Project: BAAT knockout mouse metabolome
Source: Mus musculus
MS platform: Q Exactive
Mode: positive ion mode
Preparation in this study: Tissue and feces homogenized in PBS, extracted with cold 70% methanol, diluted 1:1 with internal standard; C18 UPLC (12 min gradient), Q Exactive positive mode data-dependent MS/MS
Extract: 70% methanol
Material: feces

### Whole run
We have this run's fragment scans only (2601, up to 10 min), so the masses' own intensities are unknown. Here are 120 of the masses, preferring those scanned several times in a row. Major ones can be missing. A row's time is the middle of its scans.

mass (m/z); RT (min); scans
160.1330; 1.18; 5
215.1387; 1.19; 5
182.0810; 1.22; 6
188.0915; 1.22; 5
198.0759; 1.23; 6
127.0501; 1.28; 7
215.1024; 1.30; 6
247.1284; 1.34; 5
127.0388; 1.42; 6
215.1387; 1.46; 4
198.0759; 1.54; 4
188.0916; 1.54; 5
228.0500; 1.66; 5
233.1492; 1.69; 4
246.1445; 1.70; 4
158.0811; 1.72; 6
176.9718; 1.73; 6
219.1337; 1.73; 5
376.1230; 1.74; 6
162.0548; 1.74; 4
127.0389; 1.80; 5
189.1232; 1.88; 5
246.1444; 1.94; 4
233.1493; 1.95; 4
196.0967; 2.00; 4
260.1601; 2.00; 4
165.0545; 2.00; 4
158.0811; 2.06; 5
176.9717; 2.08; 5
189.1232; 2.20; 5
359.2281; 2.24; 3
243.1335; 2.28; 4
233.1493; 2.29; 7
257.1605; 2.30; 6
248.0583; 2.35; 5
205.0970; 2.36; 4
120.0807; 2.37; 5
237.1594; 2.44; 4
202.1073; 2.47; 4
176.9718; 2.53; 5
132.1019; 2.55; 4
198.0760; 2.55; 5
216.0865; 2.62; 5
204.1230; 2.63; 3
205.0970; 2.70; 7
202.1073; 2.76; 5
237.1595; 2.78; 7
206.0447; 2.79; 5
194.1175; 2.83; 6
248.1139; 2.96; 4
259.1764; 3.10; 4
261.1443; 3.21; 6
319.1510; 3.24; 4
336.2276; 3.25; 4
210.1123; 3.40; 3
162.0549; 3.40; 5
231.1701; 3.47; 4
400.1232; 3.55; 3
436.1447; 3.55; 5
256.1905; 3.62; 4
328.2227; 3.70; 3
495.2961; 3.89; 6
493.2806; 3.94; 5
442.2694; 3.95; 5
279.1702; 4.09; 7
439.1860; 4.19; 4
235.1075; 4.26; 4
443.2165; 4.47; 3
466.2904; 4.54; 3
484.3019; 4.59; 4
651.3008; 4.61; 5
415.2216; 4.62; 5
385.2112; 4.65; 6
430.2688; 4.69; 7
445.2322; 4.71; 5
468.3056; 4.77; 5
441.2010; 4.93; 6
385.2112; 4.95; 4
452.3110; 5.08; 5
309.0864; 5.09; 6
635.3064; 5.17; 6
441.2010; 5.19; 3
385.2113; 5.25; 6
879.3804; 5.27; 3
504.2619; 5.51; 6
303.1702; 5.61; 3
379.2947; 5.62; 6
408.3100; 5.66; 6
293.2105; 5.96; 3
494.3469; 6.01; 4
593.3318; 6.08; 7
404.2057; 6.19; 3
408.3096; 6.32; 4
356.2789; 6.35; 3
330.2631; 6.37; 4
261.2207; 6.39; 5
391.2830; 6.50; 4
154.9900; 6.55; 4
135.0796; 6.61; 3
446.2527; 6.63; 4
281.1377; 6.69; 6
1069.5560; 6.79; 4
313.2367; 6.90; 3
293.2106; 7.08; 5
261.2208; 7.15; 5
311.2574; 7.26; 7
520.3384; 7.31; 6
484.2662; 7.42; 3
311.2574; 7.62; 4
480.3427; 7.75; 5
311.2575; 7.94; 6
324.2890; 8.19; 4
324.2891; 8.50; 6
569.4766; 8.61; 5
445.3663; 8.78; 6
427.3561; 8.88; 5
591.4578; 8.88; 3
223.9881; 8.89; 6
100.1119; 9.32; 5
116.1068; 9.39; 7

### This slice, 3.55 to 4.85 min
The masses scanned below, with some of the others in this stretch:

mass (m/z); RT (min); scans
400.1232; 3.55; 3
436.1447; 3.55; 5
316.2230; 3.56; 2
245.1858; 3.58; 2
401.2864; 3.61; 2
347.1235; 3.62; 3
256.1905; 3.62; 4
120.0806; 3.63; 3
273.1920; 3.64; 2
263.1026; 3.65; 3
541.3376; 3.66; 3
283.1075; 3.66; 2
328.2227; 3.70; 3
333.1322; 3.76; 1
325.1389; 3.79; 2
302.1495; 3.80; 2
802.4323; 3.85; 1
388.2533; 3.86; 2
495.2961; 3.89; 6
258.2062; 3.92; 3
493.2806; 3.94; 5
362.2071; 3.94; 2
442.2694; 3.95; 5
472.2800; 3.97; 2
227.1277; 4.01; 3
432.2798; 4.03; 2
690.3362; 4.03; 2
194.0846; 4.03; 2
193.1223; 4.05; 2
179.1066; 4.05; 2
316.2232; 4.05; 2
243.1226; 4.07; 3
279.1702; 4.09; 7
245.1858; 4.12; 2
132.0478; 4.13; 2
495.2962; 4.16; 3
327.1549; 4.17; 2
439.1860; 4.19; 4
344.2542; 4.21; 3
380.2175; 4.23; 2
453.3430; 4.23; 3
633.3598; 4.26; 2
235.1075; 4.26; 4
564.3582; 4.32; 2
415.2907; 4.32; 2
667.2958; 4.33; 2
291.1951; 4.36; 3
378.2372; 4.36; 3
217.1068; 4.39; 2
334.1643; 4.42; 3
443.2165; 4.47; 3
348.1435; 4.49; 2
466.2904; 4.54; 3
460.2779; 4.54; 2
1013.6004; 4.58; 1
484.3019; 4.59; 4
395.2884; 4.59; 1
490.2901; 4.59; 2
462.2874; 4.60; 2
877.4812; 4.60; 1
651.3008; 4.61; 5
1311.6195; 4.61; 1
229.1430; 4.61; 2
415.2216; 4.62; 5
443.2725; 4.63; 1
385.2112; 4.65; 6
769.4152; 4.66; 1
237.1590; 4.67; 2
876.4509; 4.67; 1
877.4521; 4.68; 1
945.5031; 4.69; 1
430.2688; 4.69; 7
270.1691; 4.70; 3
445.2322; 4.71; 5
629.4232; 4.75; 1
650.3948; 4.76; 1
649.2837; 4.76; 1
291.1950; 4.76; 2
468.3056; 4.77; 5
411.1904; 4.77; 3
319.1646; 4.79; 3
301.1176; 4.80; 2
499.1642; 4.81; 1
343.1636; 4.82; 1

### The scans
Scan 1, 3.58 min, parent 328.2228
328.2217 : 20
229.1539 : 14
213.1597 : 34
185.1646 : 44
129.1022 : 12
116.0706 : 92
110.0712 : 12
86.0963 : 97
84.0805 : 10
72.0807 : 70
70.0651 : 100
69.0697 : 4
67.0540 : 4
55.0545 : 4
Likely formula C16H29N3O4 ([M+H]+, ion C16H30N3O4+).
Chance of each structure for C16H29N3O4 [M+H]+:
- Ile-Val-Pro, CCC(C)C(N)C(=O)NC(C(=O)N1CCCC1C(=O)O)C(C)C, p=0.14
- Leu-Val-Pro, CC(C)CC(N)C(=O)NC(C(=O)N1CCCC1C(=O)O)C(C)C, p=0.06
- Val-Ile-Pro, CCC(C)C(NC(=O)C(N)C(C)C)C(=O)N1CCCC1C(=O)O, p=0.06
- none of these, p=0.74
Peak formulas, by exact mass:
- m/z 328.2217 precursor
- m/z 229.1539 C11H21N2O3+ (loss of C5H9NO)
- m/z 213.1597 C11H21N2O2+
- m/z 185.1646 C10H21N2O+
- m/z 129.1022 C6H13N2O+
- m/z 116.0706 C5H10NO2+
- m/z 110.0712 C5H8N3+
- m/z 86.0963 C5H12N+
- m/z 84.0805 C5H10N+
- m/z 72.0807 C4H10N+
- m/z 70.0651 C4H8N+
- m/z 69.0697 C5H9+

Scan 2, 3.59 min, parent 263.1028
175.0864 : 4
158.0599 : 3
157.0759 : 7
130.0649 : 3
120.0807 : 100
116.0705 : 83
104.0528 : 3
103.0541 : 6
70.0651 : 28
Likely formula C13H14N2O4 ([M+H]+, ion C13H15N2O4+).
Chance of each structure for C13H14N2O4 [M+H]+:
- CC(=O)N1C(C(=O)O)CC2(O)c3ccccc3NC12, p=0.16
- none of these, p=0.84
Peak formulas, by exact mass:
- m/z 157.0759 C10H9N2+
- m/z 120.0807 C8H10N+
- m/z 116.0705 C5H10NO2+
- m/z 103.0541 C8H7+
- m/z 70.0651 C4H8N+

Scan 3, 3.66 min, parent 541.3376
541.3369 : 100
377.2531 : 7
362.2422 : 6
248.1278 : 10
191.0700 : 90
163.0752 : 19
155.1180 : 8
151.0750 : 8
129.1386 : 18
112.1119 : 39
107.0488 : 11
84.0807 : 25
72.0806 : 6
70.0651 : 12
Likely formula C30H44N4O5 ([M+H]+, ion C30H45N4O5+).
Peak formulas, by exact mass:
- m/z 541.3369 precursor
- m/z 377.2531 C20H33N4O3+
- m/z 362.2422 C20H32N3O3+
- m/z 248.1278 C14H18NO3+
- m/z 191.0700 C11H11O3+
- m/z 163.0752 C10H11O2+
- m/z 155.1180 C8H15N2O+
- m/z 151.0750 C9H11O2+
- m/z 129.1386 C7H17N2+
- m/z 112.1119 C7H14N+
- m/z 107.0488 C7H7O+
- m/z 84.0807 C5H10N+
- m/z 72.0806 C4H10N+
- m/z 70.0651 C4H8N+

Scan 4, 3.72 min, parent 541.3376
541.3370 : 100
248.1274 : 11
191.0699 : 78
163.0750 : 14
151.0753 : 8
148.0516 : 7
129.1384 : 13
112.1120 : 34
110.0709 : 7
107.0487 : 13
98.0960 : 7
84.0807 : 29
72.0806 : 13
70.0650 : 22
Likely formula C30H44N4O5 ([M+H]+, ion C30H45N4O5+).
Chance of each structure for C30H44N4O5 [M+H]+:
- COc1ccc(C=CC(=O)NCCCNCCCCNCCCNC(=O)CCc2ccc(O)cc2)cc1OC (in silico), p=0.06
- COc1ccc(C=CC(=O)NCCCNCCCCN(CCCN)C(=O)CCc2ccc(O)cc2)cc1OC (in silico), p=0.04
- none of these, p=0.90
Peak formulas, by exact mass:
- m/z 541.3370 precursor
- m/z 248.1274 C14H18NO3+
- m/z 191.0699 C11H11O3+
- m/z 163.0750 C10H11O2+
- m/z 151.0753 C9H11O2+
- m/z 129.1384 C7H17N2+
- m/z 112.1120 C7H14N+
- m/z 110.0709 C5H8N3+
- m/z 107.0487 C7H7O+
- m/z 98.0960 C6H12N+
- m/z 84.0807 C5H10N+
- m/z 72.0806 C4H10N+
- m/z 70.0650 C4H8N+

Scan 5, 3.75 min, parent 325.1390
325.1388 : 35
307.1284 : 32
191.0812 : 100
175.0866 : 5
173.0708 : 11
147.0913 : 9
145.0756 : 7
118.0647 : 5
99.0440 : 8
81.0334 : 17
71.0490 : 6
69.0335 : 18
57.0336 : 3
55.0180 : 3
Likely Quinoxalinedione + 2Methyl +, Cc1cc2[nH]c(=O)c(=O)n(CC(O)C(O)C(O)CO)c2cc1C (C15H20N2O6, [M+H]+). Class: Diazanaphthalenes.
Chance of each structure for C15H20N2O6 [M+H]+:
- Quinoxalinedione + 2Methyl +, Cc1cc2[nH]c(=O)c(=O)n(CC(O)C(O)C(O)CO)c2cc1C, p=0.83
- none of these, p=0.17
Peak formulas, by exact mass:
- m/z 325.1388 precursor
- m/z 307.1284 C15H19N2O5+ (loss of H2O)
- m/z 191.0812 C10H11N2O2+ from *n1c(=O)c(=O)[nH]c2cc(C)c(C)cc21
- m/z 175.0866 C10H11N2O+
- m/z 173.0708 C10H9N2O+
- m/z 147.0913 C9H11N2+
- m/z 145.0756 C9H9N2+
- m/z 118.0647 C8H8N+
- m/z 99.0440 C5H7O2+
- m/z 81.0334 C5H5O+
- m/z 71.0490 C4H7O+
- m/z 69.0335 C4H5O+

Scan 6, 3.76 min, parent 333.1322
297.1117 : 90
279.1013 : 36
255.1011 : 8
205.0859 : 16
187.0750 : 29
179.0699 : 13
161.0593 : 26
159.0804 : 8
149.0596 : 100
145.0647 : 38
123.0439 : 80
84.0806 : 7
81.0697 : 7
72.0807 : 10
Ion formula probably C18H21O6+. A better scan would help confirm this.
Peak formulas, by exact mass:
- m/z 297.1117 C18H17O4+ (loss of 2 H2O)
- m/z 279.1013 C18H15O3+ (loss of 3 H2O)
- m/z 255.1011 C16H15O3+ (loss of C2H6O3)
- m/z 205.0859 C12H13O3+
- m/z 187.0750 C12H11O2+
- m/z 179.0699 C10H11O3+
- m/z 161.0593 C10H9O2+
- m/z 159.0804 C11H11O+
- m/z 149.0596 C9H9O2+
- m/z 145.0647 C10H9O+
- m/z 123.0439 C7H7O2+
- m/z 81.0697 C6H9+

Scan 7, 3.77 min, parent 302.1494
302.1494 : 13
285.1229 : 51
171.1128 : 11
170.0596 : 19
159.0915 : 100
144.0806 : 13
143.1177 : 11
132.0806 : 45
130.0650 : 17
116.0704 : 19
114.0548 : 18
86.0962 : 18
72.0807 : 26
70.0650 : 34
[M+H]+ of C16H19N3O3; probably trp-pro, NC(Cc1c[nH]c2ccccc12)C(=O)N1CCCC1C(=O)O or a near isomer.
Peak formulas, by exact mass:
- m/z 302.1494 precursor
- m/z 285.1229 C16H17N2O3+ (loss of NH3)
- m/z 171.1128 C8H15N2O2+
- m/z 170.0596 C11H8NO+
- m/z 159.0915 C10H11N2+
- m/z 144.0806 C10H10N+
- m/z 143.1177 C7H15N2O+
- m/z 132.0806 C9H10N+
- m/z 130.0650 C9H8N+
- m/z 116.0704 C5H10NO2+
- m/z 114.0548 C5H8NO2+
- m/z 86.0962 C5H12N+
- m/z 72.0807 C4H10N+
- m/z 70.0650 C4H8N+

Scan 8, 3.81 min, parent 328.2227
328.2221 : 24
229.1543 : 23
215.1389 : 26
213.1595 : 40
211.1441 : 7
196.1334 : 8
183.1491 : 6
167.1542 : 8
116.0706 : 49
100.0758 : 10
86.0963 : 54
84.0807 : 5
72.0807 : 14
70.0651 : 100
Likely formula C16H29N3O4 ([M+H]+, ion C16H30N3O4+).
Chance of each structure for C16H29N3O4 [M+H]+:
- Ile-Val-Pro, CCC(C)C(N)C(=O)NC(C(=O)N1CCCC1C(=O)O)C(C)C, p=0.14
- Leu-Val-Pro, CC(C)CC(N)C(=O)NC(C(=O)N1CCCC1C(=O)O)C(C)C, p=0.06
- Val-Ile-Pro, CCC(C)C(NC(=O)C(N)C(C)C)C(=O)N1CCCC1C(=O)O, p=0.06
- none of these, p=0.74
Peak formulas, by exact mass:
- m/z 328.2221 precursor
- m/z 229.1543 C11H21N2O3+ (loss of C5H9NO)
- m/z 215.1389 C10H19N2O3+
- m/z 213.1595 C11H21N2O2+
- m/z 211.1441 C11H19N2O2+
- m/z 196.1334 C11H18NO2+
- m/z 183.1491 C10H19N2O+
- m/z 167.1542 C10H19N2+
- m/z 116.0706 C5H10NO2+
- m/z 100.0758 C5H10NO+
- m/z 86.0963 C5H12N+
- m/z 84.0807 C5H10N+
- m/z 72.0807 C4H10N+
- m/z 70.0651 C4H8N+

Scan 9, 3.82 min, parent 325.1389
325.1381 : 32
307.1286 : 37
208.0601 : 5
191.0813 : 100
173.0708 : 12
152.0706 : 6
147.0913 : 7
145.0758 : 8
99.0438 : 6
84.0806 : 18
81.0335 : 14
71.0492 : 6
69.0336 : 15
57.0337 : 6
Likely Quinoxalinedione + 2Methyl +, Cc1cc2[nH]c(=O)c(=O)n(CC(O)C(O)C(O)CO)c2cc1C (C15H20N2O6, [M+H]+). Class: Diazanaphthalenes.
Chance of each structure for C15H20N2O6 [M+H]+:
- Quinoxalinedione + 2Methyl +, Cc1cc2[nH]c(=O)c(=O)n(CC(O)C(O)C(O)CO)c2cc1C, p=0.74
- none of these, p=0.26
Peak formulas, by exact mass:
- m/z 325.1381 precursor
- m/z 307.1286 C15H19N2O5+ (loss of H2O)
- m/z 208.0601 C10H10NO4+
- m/z 191.0813 C10H11N2O2+ from *n1c(=O)c(=O)[nH]c2cc(C)c(C)cc21
- m/z 173.0708 C10H9N2O+
- m/z 152.0706 C8H10NO2+
- m/z 147.0913 C9H11N2+
- m/z 145.0758 C9H9N2+
- m/z 99.0438 C5H7O2+
- m/z 84.0806 C5H10N+
- m/z 81.0335 C5H5O+
- m/z 71.0492 C4H7O+
- m/z 69.0336 C4H5O+
- m/z 57.0337 C3H5O+

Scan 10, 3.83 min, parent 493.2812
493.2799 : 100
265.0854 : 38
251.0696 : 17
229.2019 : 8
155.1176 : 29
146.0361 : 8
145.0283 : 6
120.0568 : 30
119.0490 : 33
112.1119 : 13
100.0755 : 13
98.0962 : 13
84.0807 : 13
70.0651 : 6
Likely formula C28H36N4O4 ([M+H]+, ion C28H37N4O4+).
Chance of each structure for C28H36N4O4 [M+H]+:
- O=C1C2c3cc(ccc3OC2c2ccc(O)cc2)C2CC(O)=NCCCN1CCCCNCCCN2, p=0.24
- O=C1CC2NCCCNCCCCN(CCCN1)C(=O)C=Cc1ccc(O)c(c1)Oc1ccc2cc1, p=0.20
- O=C1CC2NCCCNCCCCN(CCCN1)C(=O)C1c3c(cccc32)OC1c1ccc(O)cc1, p=0.06
- O=C1CC2NCCCCNCCCN(CCCN1)C(=O)C1c3cc2ccc3OC1c1ccc(O)cc1, p=0.03
- none of these, p=0.47
Peak formulas, by exact mass:
- m/z 493.2799 precursor
- m/z 265.0854 C17H13O3+
- m/z 251.0696 C16H11O3+
- m/z 229.2019 C11H25N4O+
- m/z 155.1176 C8H15N2O+
- m/z 146.0361 C9H6O2+•
- m/z 145.0283 C9H5O2+
- m/z 120.0568 C8H8O+•
- m/z 119.0490 C8H7O+
- m/z 112.1119 C7H14N+
- m/z 100.0755 C5H10NO+
- m/z 98.0962 C6H12N+
- m/z 84.0807 C5H10N+
- m/z 70.0651 C4H8N+

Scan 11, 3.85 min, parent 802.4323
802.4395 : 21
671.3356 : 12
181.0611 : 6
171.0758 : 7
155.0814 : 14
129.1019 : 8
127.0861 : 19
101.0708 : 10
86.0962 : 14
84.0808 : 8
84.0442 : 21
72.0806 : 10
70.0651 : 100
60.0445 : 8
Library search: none. Formula: undetermined. By mass alone: 171.0758 C7H11N2O3+, 155.0814 C7H11N2O2+, 129.1019 C6H13N2O+, 127.0861 C6H11N2O+, 101.0708 C4H9N2O+, 86.0962 C5H12N+, 84.0808 C5H10N+, 84.0442 C4H6NO+, 72.0806 C4H10N+, 70.0651 C4H8N+, 60.0445 C2H6NO+.

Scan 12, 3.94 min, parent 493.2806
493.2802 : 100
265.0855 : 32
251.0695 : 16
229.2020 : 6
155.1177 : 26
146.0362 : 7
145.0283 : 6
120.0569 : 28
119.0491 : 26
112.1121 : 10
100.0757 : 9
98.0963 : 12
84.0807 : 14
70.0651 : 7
Likely formula C28H36N4O4 ([M+H]+, ion C28H37N4O4+).
Chance of each structure for C28H36N4O4 [M+H]+:
- O=C1C2c3cc(ccc3OC2c2ccc(O)cc2)C2CC(O)=NCCCN1CCCCNCCCN2, p=0.24
- O=C1CC2NCCCNCCCCN(CCCN1)C(=O)C=Cc1ccc(O)c(c1)Oc1ccc2cc1, p=0.20
- O=C1CC2NCCCNCCCCN(CCCN1)C(=O)C1c3c(cccc32)OC1c1ccc(O)cc1, p=0.06
- O=C1CC2NCCCCNCCCN(CCCN1)C(=O)C1c3cc2ccc3OC1c1ccc(O)cc1, p=0.03
- none of these, p=0.47
Peak formulas, by exact mass:
- m/z 493.2802 precursor
- m/z 265.0855 C17H13O3+
- m/z 251.0695 C16H11O3+
- m/z 229.2020 C11H25N4O+
- m/z 155.1177 C8H15N2O+
- m/z 146.0362 C9H6O2+•
- m/z 145.0283 C9H5O2+
- m/z 120.0569 C8H8O+•
- m/z 119.0491 C8H7O+
- m/z 112.1121 C7H14N+
- m/z 100.0757 C5H10NO+
- m/z 98.0963 C6H12N+
- m/z 84.0807 C5H10N+
- m/z 70.0651 C4H8N+

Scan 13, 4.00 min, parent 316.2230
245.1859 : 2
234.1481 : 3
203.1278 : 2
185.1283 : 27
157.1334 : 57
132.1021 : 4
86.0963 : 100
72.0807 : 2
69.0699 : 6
Likely formula C15H29N3O4 ([M+H]+, ion C15H30N3O4+).
Peak formulas, by exact mass:
- m/z 185.1283 C9H17N2O2+
- m/z 157.1334 C8H17N2O+
- m/z 86.0963 C5H12N+
- m/z 69.0699 C5H9+

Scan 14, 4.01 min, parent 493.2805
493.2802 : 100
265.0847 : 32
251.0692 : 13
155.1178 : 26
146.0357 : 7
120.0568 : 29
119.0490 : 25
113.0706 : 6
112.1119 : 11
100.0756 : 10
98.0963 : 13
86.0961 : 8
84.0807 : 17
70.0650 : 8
Likely formula C28H36N4O4 ([M+H]+, ion C28H37N4O4+).
Chance of each structure for C28H36N4O4 [M+H]+:
- O=C1C2c3cc(ccc3OC2c2ccc(O)cc2)C2CC(O)=NCCCN1CCCCNCCCN2, p=0.24
- O=C1CC2NCCCNCCCCN(CCCN1)C(=O)C=Cc1ccc(O)c(c1)Oc1ccc2cc1, p=0.20
- O=C1CC2NCCCNCCCCN(CCCN1)C(=O)C1c3c(cccc32)OC1c1ccc(O)cc1, p=0.06
- O=C1CC2NCCCCNCCCN(CCCN1)C(=O)C1c3cc2ccc3OC1c1ccc(O)cc1, p=0.03
- none of these, p=0.47
Peak formulas, by exact mass:
- m/z 493.2802 precursor
- m/z 265.0847 C17H13O3+
- m/z 251.0692 C16H11O3+
- m/z 155.1178 C8H15N2O+
- m/z 146.0357 C9H6O2+•
- m/z 120.0568 C8H8O+•
- m/z 119.0490 C8H7O+
- m/z 113.0706 C5H9N2O+
- m/z 112.1119 C7H14N+
- m/z 100.0756 C5H10NO+
- m/z 98.0963 C6H12N+
- m/z 86.0961 C5H12N+
- m/z 84.0807 C5H10N+
- m/z 70.0650 C4H8N+

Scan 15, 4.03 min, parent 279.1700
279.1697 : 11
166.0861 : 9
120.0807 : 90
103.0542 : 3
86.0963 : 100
[M+H]+ of C15H22N2O3; a weak lead is H-Leu-Phe-OH, CC(C)CC(N)C(=O)NC(Cc1ccccc1)C(=O)O or something close to it.
Peak formulas, by exact mass:
- m/z 279.1697 precursor
- m/z 166.0861 C9H12NO2+
- m/z 120.0807 C8H10N+
- m/z 86.0963 C5H12N+

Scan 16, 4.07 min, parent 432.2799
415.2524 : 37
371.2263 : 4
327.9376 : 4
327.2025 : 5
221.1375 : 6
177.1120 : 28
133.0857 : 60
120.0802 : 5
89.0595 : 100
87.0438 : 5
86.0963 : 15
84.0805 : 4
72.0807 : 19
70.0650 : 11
Likely Nonaethylene glycol, OCCOCCOCCOCCOCCOCCOCCOCCOCCO (C18H38O10, [M+NH4]+). Class: Organooxygen compounds.
Chance of each structure for C18H38O10 [M+NH4]+:
- Nonaethylene glycol, OCCOCCOCCOCCOCCOCCOCCOCCOCCO, p=0.85
- none of these, p=0.15
Peak formulas, by exact mass:
- m/z 415.2524 C18H39O10+ (loss of NH3)
- m/z 371.2263 C16H35O9+ from *OCCOCCOCCOCCOCCOCCOCCOCCO
- m/z 221.1375 C10H21O5+ from *CCOCCOCCOCCOCCO
- m/z 177.1120 C8H17O4+ from *CCOCCOCCOCCO
- m/z 133.0857 C6H13O3+ from *CCOCCOCCO
- m/z 89.0595 C4H9O2+ from *CCOCCO
- m/z 87.0438 C4H7O2+

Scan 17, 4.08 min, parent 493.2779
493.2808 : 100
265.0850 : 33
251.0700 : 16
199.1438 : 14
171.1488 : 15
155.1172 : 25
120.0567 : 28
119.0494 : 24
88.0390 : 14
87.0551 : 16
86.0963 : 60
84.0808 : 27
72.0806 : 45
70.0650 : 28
Likely formula C28H36N4O4 ([M+H]+, ion C28H37N4O4+). A better scan would help confirm this.
Chance of each structure for C28H36N4O4 [M+H]+:
- O=C1C2c3cc(ccc3OC2c2ccc(O)cc2)C2CC(O)=NCCCN1CCCCNCCCN2, p=0.27
- O=C1CC2NCCCNCCCCN(CCCN1)C(=O)C=Cc1ccc(O)c(c1)Oc1ccc2cc1, p=0.05
- O=C1CC2NCCCCNCCCN(CCCN1)C(=O)C1c3cc2ccc3OC1c1ccc(O)cc1, p=0.03
- O=C1CC2NCCCNCCCCN(CCCN1)C(=O)C1c3c(cccc32)OC1c1ccc(O)cc1, p=0.03
- none of these, p=0.62
Peak formulas, by exact mass:
- m/z 493.2808 precursor
- m/z 265.0850 C17H13O3+
- m/z 251.0700 C16H11O3+
- m/z 199.1438 C10H19N2O2+
- m/z 171.1488 C9H19N2O+
- m/z 155.1172 C8H15N2O+
- m/z 120.0567 C8H8O+•
- m/z 119.0494 C8H7O+
- m/z 88.0390 C3H6NO2+
- m/z 87.0551 C3H7N2O+
- m/z 86.0963 C5H12N+
- m/z 84.0808 C5H10N+
- m/z 72.0806 C4H10N+
- m/z 70.0650 C4H8N+

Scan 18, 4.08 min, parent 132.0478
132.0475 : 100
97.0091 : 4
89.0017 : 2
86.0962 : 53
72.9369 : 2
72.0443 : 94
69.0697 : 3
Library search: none. Formula: undetermined. By mass alone: 72.0443 C3H6NO+.

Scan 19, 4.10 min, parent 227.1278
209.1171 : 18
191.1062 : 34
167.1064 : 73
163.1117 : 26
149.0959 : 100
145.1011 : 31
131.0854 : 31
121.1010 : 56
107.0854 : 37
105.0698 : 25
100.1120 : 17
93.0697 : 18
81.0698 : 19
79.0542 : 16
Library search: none. Formula: undetermined. Precursor loses 2 H2O to 191.1062, C2H4O2 to 167.1064, CH2O2 + H2O to 163.1117, C6H10O4 to 81.0698. By mass alone: 163.1117 C11H15O+, 149.0959 C10H13O+, 121.1010 C9H13+, 107.0854 C8H11+, 105.0698 C8H9+, 93.0697 C7H9+, 81.0698 C6H9+, 79.0542 C6H7+.

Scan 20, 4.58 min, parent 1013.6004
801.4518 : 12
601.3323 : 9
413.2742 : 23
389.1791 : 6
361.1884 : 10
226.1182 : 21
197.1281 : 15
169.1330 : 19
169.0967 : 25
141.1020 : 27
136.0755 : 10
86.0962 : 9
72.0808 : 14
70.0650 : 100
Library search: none. Formula: undetermined. By mass alone: 169.1330 C9H17N2O+, 169.0967 C8H13N2O2+, 141.1020 C7H13N2O+, 136.0755 C8H10NO+, 86.0962 C5H12N+, 72.0808 C4H10N+, 70.0650 C4H8N+.

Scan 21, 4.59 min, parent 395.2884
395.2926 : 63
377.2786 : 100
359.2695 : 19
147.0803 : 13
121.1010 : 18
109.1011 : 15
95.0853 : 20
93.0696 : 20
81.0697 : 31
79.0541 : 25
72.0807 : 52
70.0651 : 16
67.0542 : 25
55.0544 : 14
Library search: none. Tentative formulas, best first: C22H39N2O4+, score 0.89. Top candidate: [M+H]+ of C22H38N2O4. Assuming C22H39N2O4+: fragments: 377.2786 C22H37N2O3+, 359.2695 C22H35N2O2+, 147.0803 C10H11O+, 121.1010 C9H13+, 109.1011 C8H13+, 95.0853 C7H11+, 93.0696 C7H9+, 81.0697 C6H9+, 79.0541 C6H7+, 72.0807 C4H10N+, 70.0651 C4H8N+, 67.0542 C5H7+, 55.0544 C4H7+. Precursor loses H2O to 377.2786.

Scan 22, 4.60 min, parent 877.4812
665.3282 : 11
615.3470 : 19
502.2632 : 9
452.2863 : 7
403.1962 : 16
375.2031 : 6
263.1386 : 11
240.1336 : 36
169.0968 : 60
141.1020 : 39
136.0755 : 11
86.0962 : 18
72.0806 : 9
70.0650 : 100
Likely formula C45H64N8O10 ([M+H]+, ion C45H65N8O10+).
Peak formulas, by exact mass:
- m/z 263.1386 C14H19N2O3+
- m/z 240.1336 C11H18N3O3+
- m/z 169.0968 C8H13N2O2+
- m/z 141.1020 C7H13N2O+
- m/z 136.0755 C8H10NO+
- m/z 86.0962 C5H12N+
- m/z 72.0806 C4H10N+
- m/z 70.0650 C4H8N+

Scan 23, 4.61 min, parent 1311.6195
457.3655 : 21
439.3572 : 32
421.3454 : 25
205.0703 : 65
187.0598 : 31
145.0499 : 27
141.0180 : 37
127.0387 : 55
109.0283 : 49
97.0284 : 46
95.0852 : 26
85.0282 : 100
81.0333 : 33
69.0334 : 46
Likely formula C61H98O30 ([M+H]+, ion C61H99O30+).
Peak formulas, by exact mass:
- m/z 457.3655 C30H49O3+
- m/z 439.3572 C30H47O2+
- m/z 421.3454 C30H45O+
- m/z 205.0703 C8H13O6+
- m/z 187.0598 C8H11O5+
- m/z 145.0499 C6H9O4+
- m/z 141.0180 C6H5O4+
- m/z 127.0387 C6H7O3+
- m/z 109.0283 C6H5O2+
- m/z 97.0284 C5H5O2+
- m/z 95.0852 C7H11+
- m/z 85.0282 C4H5O2+
- m/z 81.0333 C5H5O+
- m/z 69.0334 C4H5O+

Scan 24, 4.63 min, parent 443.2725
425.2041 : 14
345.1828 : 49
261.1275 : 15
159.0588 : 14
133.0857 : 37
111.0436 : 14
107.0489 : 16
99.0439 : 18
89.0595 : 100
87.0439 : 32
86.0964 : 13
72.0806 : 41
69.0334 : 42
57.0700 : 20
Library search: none. Formula: undetermined. By mass alone: 133.0857 C6H13O3+, 111.0436 C6H7O2+, 107.0489 C7H7O+, 99.0439 C5H7O2+, 89.0595 C4H9O2+, 87.0439 C4H7O2+, 86.0964 C5H12N+, 72.0806 C4H10N+, 69.0334 C4H5O+, 57.0700 C4H9+.

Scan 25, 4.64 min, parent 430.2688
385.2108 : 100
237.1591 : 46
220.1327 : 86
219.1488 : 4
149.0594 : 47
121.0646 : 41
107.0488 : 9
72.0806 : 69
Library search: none. Tentative formulas, best first: C24H36N3O4+, score 0.76. Top candidate: [M+H]+ of C24H35N3O4. Assuming C24H36N3O4+: peaks explained: 385.2108 C22H29N2O4+, 237.1591 C13H21N2O2+, 220.1327 C13H18NO2+, 219.1488 C13H19N2O+, 149.0594 C9H9O2+, 121.0646 C8H9O+, 107.0488 C7H7O+, 72.0806 C4H10N+. Precursor loses C2H7N to 385.2108.

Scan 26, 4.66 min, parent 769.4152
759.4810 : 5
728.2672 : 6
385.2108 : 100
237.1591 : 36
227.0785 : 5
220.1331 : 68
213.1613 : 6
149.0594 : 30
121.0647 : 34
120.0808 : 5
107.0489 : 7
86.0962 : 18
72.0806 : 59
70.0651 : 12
Ion formula probably C44H57N4O8+.
Peak formulas, by exact mass:
- m/z 385.2108 C22H29N2O4+
- m/z 237.1591 C13H21N2O2+
- m/z 220.1331 C13H18NO2+
- m/z 149.0594 C9H9O2+
- m/z 121.0647 C8H9O+
- m/z 120.0808 C8H10N+
- m/z 107.0489 C7H7O+
- m/z 86.0962 C5H12N+
- m/z 72.0806 C4H10N+
- m/z 70.0651 C4H8N+

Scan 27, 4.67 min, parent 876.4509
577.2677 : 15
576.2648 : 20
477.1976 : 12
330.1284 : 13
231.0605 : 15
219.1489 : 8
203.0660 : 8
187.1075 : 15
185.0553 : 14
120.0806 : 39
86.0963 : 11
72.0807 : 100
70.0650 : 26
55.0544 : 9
Likely formula C41H62N8O13 ([M+H]+, ion C41H63N8O13+). The selected precursor is its M+1 isotope peak.

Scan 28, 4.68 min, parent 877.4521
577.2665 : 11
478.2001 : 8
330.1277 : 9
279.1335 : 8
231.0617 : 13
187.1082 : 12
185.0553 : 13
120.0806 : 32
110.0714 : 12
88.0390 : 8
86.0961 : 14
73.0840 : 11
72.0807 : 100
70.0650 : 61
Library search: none. Formula: undetermined. By mass alone: 120.0806 C8H10N+, 110.0714 C5H8N3+, 88.0390 C3H6NO2+, 86.0961 C5H12N+, 72.0807 C4H10N+, 70.0650 C4H8N+.

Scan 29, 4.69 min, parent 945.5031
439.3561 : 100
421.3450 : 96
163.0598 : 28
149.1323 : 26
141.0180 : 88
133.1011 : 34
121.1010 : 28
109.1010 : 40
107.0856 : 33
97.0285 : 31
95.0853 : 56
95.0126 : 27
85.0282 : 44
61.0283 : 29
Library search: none. Formula: undetermined. By mass alone: 149.1323 C11H17+, 141.0180 C6H5O4+, 133.1011 C10H13+, 121.1010 C9H13+, 109.1010 C8H13+, 107.0856 C8H11+, 97.0285 C5H5O2+, 95.0853 C7H11+, 95.0126 C5H3O2+, 85.0282 C4H5O2+, 61.0283 C2H5O2+.

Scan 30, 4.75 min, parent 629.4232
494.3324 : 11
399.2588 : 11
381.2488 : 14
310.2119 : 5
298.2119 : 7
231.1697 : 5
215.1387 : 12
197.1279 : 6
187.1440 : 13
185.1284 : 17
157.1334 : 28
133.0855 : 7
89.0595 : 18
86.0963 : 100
Likely formula C30H56N6O8 ([M+H]+, ion C30H57N6O8+). A better scan would help confirm this.
Peak formulas, by exact mass:
- m/z 494.3324 C25H44N5O5+
- m/z 399.2588 C19H35N4O5+
- m/z 310.2119 C16H28N3O3+
- m/z 298.2119 C15H28N3O3+
- m/z 231.1697 C11H23N2O3+
- m/z 215.1387 C10H19N2O3+
- m/z 197.1279 C10H17N2O2+
- m/z 187.1440 C9H19N2O2+
- m/z 185.1284 C9H17N2O2+
- m/z 157.1334 C8H17N2O+
- m/z 86.0963 C5H12N+

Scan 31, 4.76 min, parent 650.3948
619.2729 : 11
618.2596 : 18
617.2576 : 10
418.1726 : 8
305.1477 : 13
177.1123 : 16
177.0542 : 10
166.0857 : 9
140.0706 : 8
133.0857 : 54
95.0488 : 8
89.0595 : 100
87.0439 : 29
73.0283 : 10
Ion formula probably C28H60NO15+.
Peak formulas, by exact mass:
- m/z 177.1123 C8H17O4+
- m/z 177.0542 C10H9O3+
- m/z 166.0857 C9H12NO2+
- m/z 133.0857 C6H13O3+
- m/z 95.0488 C6H7O+
- m/z 89.0595 C4H9O2+
- m/z 87.0439 C4H7O2+
- m/z 73.0283 C3H5O2+

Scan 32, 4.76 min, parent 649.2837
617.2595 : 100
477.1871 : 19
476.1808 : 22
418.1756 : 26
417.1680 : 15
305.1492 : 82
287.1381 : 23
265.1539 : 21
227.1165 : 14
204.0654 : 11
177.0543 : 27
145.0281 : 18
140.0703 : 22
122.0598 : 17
Ion formula probably C34H41N4O9+.
Peak formulas, by exact mass:
- m/z 617.2595 C33H37N4O8+ (loss of CH4O)
- m/z 477.1871 C23H29N2O9+
- m/z 476.1808 C26H26N3O6+
- m/z 418.1756 C24H24N3O4+
- m/z 417.1680 C26H25O5+
- m/z 305.1492 C16H21N2O4+
- m/z 287.1381 C16H19N2O3+
- m/z 265.1539 C14H21N2O3+
- m/z 204.0654 C11H10NO3+
- m/z 177.0543 C10H9O3+
- m/z 145.0281 C9H5O2+
- m/z 140.0703 C7H10NO2+
- m/z 122.0598 C7H8NO+

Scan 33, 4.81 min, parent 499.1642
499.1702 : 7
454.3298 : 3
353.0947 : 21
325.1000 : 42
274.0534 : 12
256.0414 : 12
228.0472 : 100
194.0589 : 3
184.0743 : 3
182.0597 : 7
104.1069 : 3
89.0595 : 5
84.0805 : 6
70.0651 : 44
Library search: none. Tentative formulas, best first: C24H27N4O6S+, score 0.09. By mass alone: 89.0595 C4H9O2+, 84.0805 C5H10N+, 70.0651 C4H8N+.

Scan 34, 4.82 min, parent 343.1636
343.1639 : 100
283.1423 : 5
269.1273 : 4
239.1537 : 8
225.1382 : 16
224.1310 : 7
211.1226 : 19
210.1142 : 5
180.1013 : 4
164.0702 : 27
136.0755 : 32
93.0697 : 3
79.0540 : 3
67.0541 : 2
Ion formula probably C19H23N2O4+. Possibly formed in the source.
Peak formulas, by exact mass:
- m/z 343.1639 precursor
- m/z 269.1273 C16H17N2O2+ (loss of C3H6O2)
- m/z 239.1537 C16H19N2+
- m/z 225.1382 C15H17N2+
- m/z 224.1310 C15H16N2+•
- m/z 211.1226 C14H15N2+
- m/z 210.1142 C14H14N2+•
- m/z 180.1013 C10H14NO2+
- m/z 164.0702 C9H10NO2+
- m/z 136.0755 C8H10NO+
- m/z 93.0697 C7H9+
- m/z 79.0540 C6H7+
- m/z 67.0541 C5H7+

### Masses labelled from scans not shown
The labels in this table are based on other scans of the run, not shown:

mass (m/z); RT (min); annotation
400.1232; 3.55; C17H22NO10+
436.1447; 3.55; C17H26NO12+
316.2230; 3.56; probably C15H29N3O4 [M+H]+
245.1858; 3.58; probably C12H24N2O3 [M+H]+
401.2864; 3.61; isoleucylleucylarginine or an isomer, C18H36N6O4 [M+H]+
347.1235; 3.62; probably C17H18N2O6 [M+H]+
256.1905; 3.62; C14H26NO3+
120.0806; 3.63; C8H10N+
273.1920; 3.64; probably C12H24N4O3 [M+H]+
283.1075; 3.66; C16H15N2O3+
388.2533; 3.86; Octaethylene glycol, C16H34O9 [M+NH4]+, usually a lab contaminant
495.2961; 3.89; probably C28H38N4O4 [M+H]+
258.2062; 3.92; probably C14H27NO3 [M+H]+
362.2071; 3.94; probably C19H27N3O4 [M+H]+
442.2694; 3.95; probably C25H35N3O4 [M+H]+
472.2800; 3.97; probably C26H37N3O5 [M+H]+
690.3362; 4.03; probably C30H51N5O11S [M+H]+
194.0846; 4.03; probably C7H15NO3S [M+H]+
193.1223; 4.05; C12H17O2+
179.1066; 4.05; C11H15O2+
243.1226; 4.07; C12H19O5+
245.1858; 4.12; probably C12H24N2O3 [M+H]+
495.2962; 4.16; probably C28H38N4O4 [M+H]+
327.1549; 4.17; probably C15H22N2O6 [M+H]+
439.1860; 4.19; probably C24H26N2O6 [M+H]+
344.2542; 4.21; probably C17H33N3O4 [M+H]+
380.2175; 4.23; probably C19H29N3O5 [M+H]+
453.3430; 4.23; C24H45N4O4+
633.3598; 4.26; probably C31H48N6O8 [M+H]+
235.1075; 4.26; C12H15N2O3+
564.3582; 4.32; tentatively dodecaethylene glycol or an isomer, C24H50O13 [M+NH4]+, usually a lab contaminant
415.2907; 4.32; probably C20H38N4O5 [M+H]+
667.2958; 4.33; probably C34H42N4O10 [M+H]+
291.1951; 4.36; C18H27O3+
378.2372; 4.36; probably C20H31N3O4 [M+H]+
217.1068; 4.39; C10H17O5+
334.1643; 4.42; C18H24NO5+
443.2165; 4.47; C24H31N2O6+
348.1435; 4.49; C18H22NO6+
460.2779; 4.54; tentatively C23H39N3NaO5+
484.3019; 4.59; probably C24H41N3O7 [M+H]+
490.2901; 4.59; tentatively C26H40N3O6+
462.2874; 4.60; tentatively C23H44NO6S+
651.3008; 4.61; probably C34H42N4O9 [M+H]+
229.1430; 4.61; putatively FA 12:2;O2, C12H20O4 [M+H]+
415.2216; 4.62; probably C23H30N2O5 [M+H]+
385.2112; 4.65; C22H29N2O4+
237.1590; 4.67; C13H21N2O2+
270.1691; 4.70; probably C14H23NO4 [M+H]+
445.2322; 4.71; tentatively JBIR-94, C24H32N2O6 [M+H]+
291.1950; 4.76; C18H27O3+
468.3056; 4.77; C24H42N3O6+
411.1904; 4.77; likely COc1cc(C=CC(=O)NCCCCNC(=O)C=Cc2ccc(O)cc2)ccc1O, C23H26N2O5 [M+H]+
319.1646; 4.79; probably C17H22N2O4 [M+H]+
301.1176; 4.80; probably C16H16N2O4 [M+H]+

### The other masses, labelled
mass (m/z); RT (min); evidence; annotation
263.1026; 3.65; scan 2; probably C13H14N2O4 [M+H]+
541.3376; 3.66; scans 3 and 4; probably C30H44N4O5 [M+H]+
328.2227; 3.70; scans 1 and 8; probably C16H29N3O4 [M+H]+
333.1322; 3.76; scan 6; tentatively C18H21O6+
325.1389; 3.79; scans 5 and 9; likely Quinoxalinedione + 2Methyl +, C15H20N2O6 [M+H]+
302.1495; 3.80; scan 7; likely trp-pro or an isomer, C16H19N3O3 [M+H]+
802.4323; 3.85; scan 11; unassigned
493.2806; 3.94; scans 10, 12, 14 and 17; probably C28H36N4O4 [M+H]+
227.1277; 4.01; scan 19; unassigned
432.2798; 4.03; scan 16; likely Nonaethylene glycol, C18H38O10 [M+NH4]+, usually a lab contaminant
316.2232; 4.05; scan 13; probably C15H29N3O4 [M+H]+
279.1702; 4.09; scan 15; tentatively H-Leu-Phe-OH or an isomer, C15H22N2O3 [M+H]+
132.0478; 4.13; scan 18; unassigned
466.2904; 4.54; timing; probably [M+H-H2O]+ of the molecule that gives 484.3019 (C24H41N3O7)
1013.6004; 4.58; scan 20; unassigned
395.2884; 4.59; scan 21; unassigned
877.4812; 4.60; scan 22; probably C45H64N8O10 [M+H]+
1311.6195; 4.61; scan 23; probably C61H98O30 [M+H]+
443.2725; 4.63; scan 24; unassigned
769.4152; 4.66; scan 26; tentatively C44H57N4O8+
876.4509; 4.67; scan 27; perhaps an isotope peak of C41H63N8O13+
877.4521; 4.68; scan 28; unassigned
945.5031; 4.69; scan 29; unassigned
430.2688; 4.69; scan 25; unassigned
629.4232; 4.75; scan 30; probably C30H56N6O8 [M+H]+
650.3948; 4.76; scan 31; tentatively C28H60NO15+
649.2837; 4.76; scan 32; tentatively C34H41N4O9+
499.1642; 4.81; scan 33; unassigned
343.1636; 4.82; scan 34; tentatively C19H23N2O4+

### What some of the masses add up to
- At 4.59 min, 2 masses probably come from one molecule, C24H41N3O7: 484.3019 [M+H]+ and 466.2904 [M+H-H2O]+.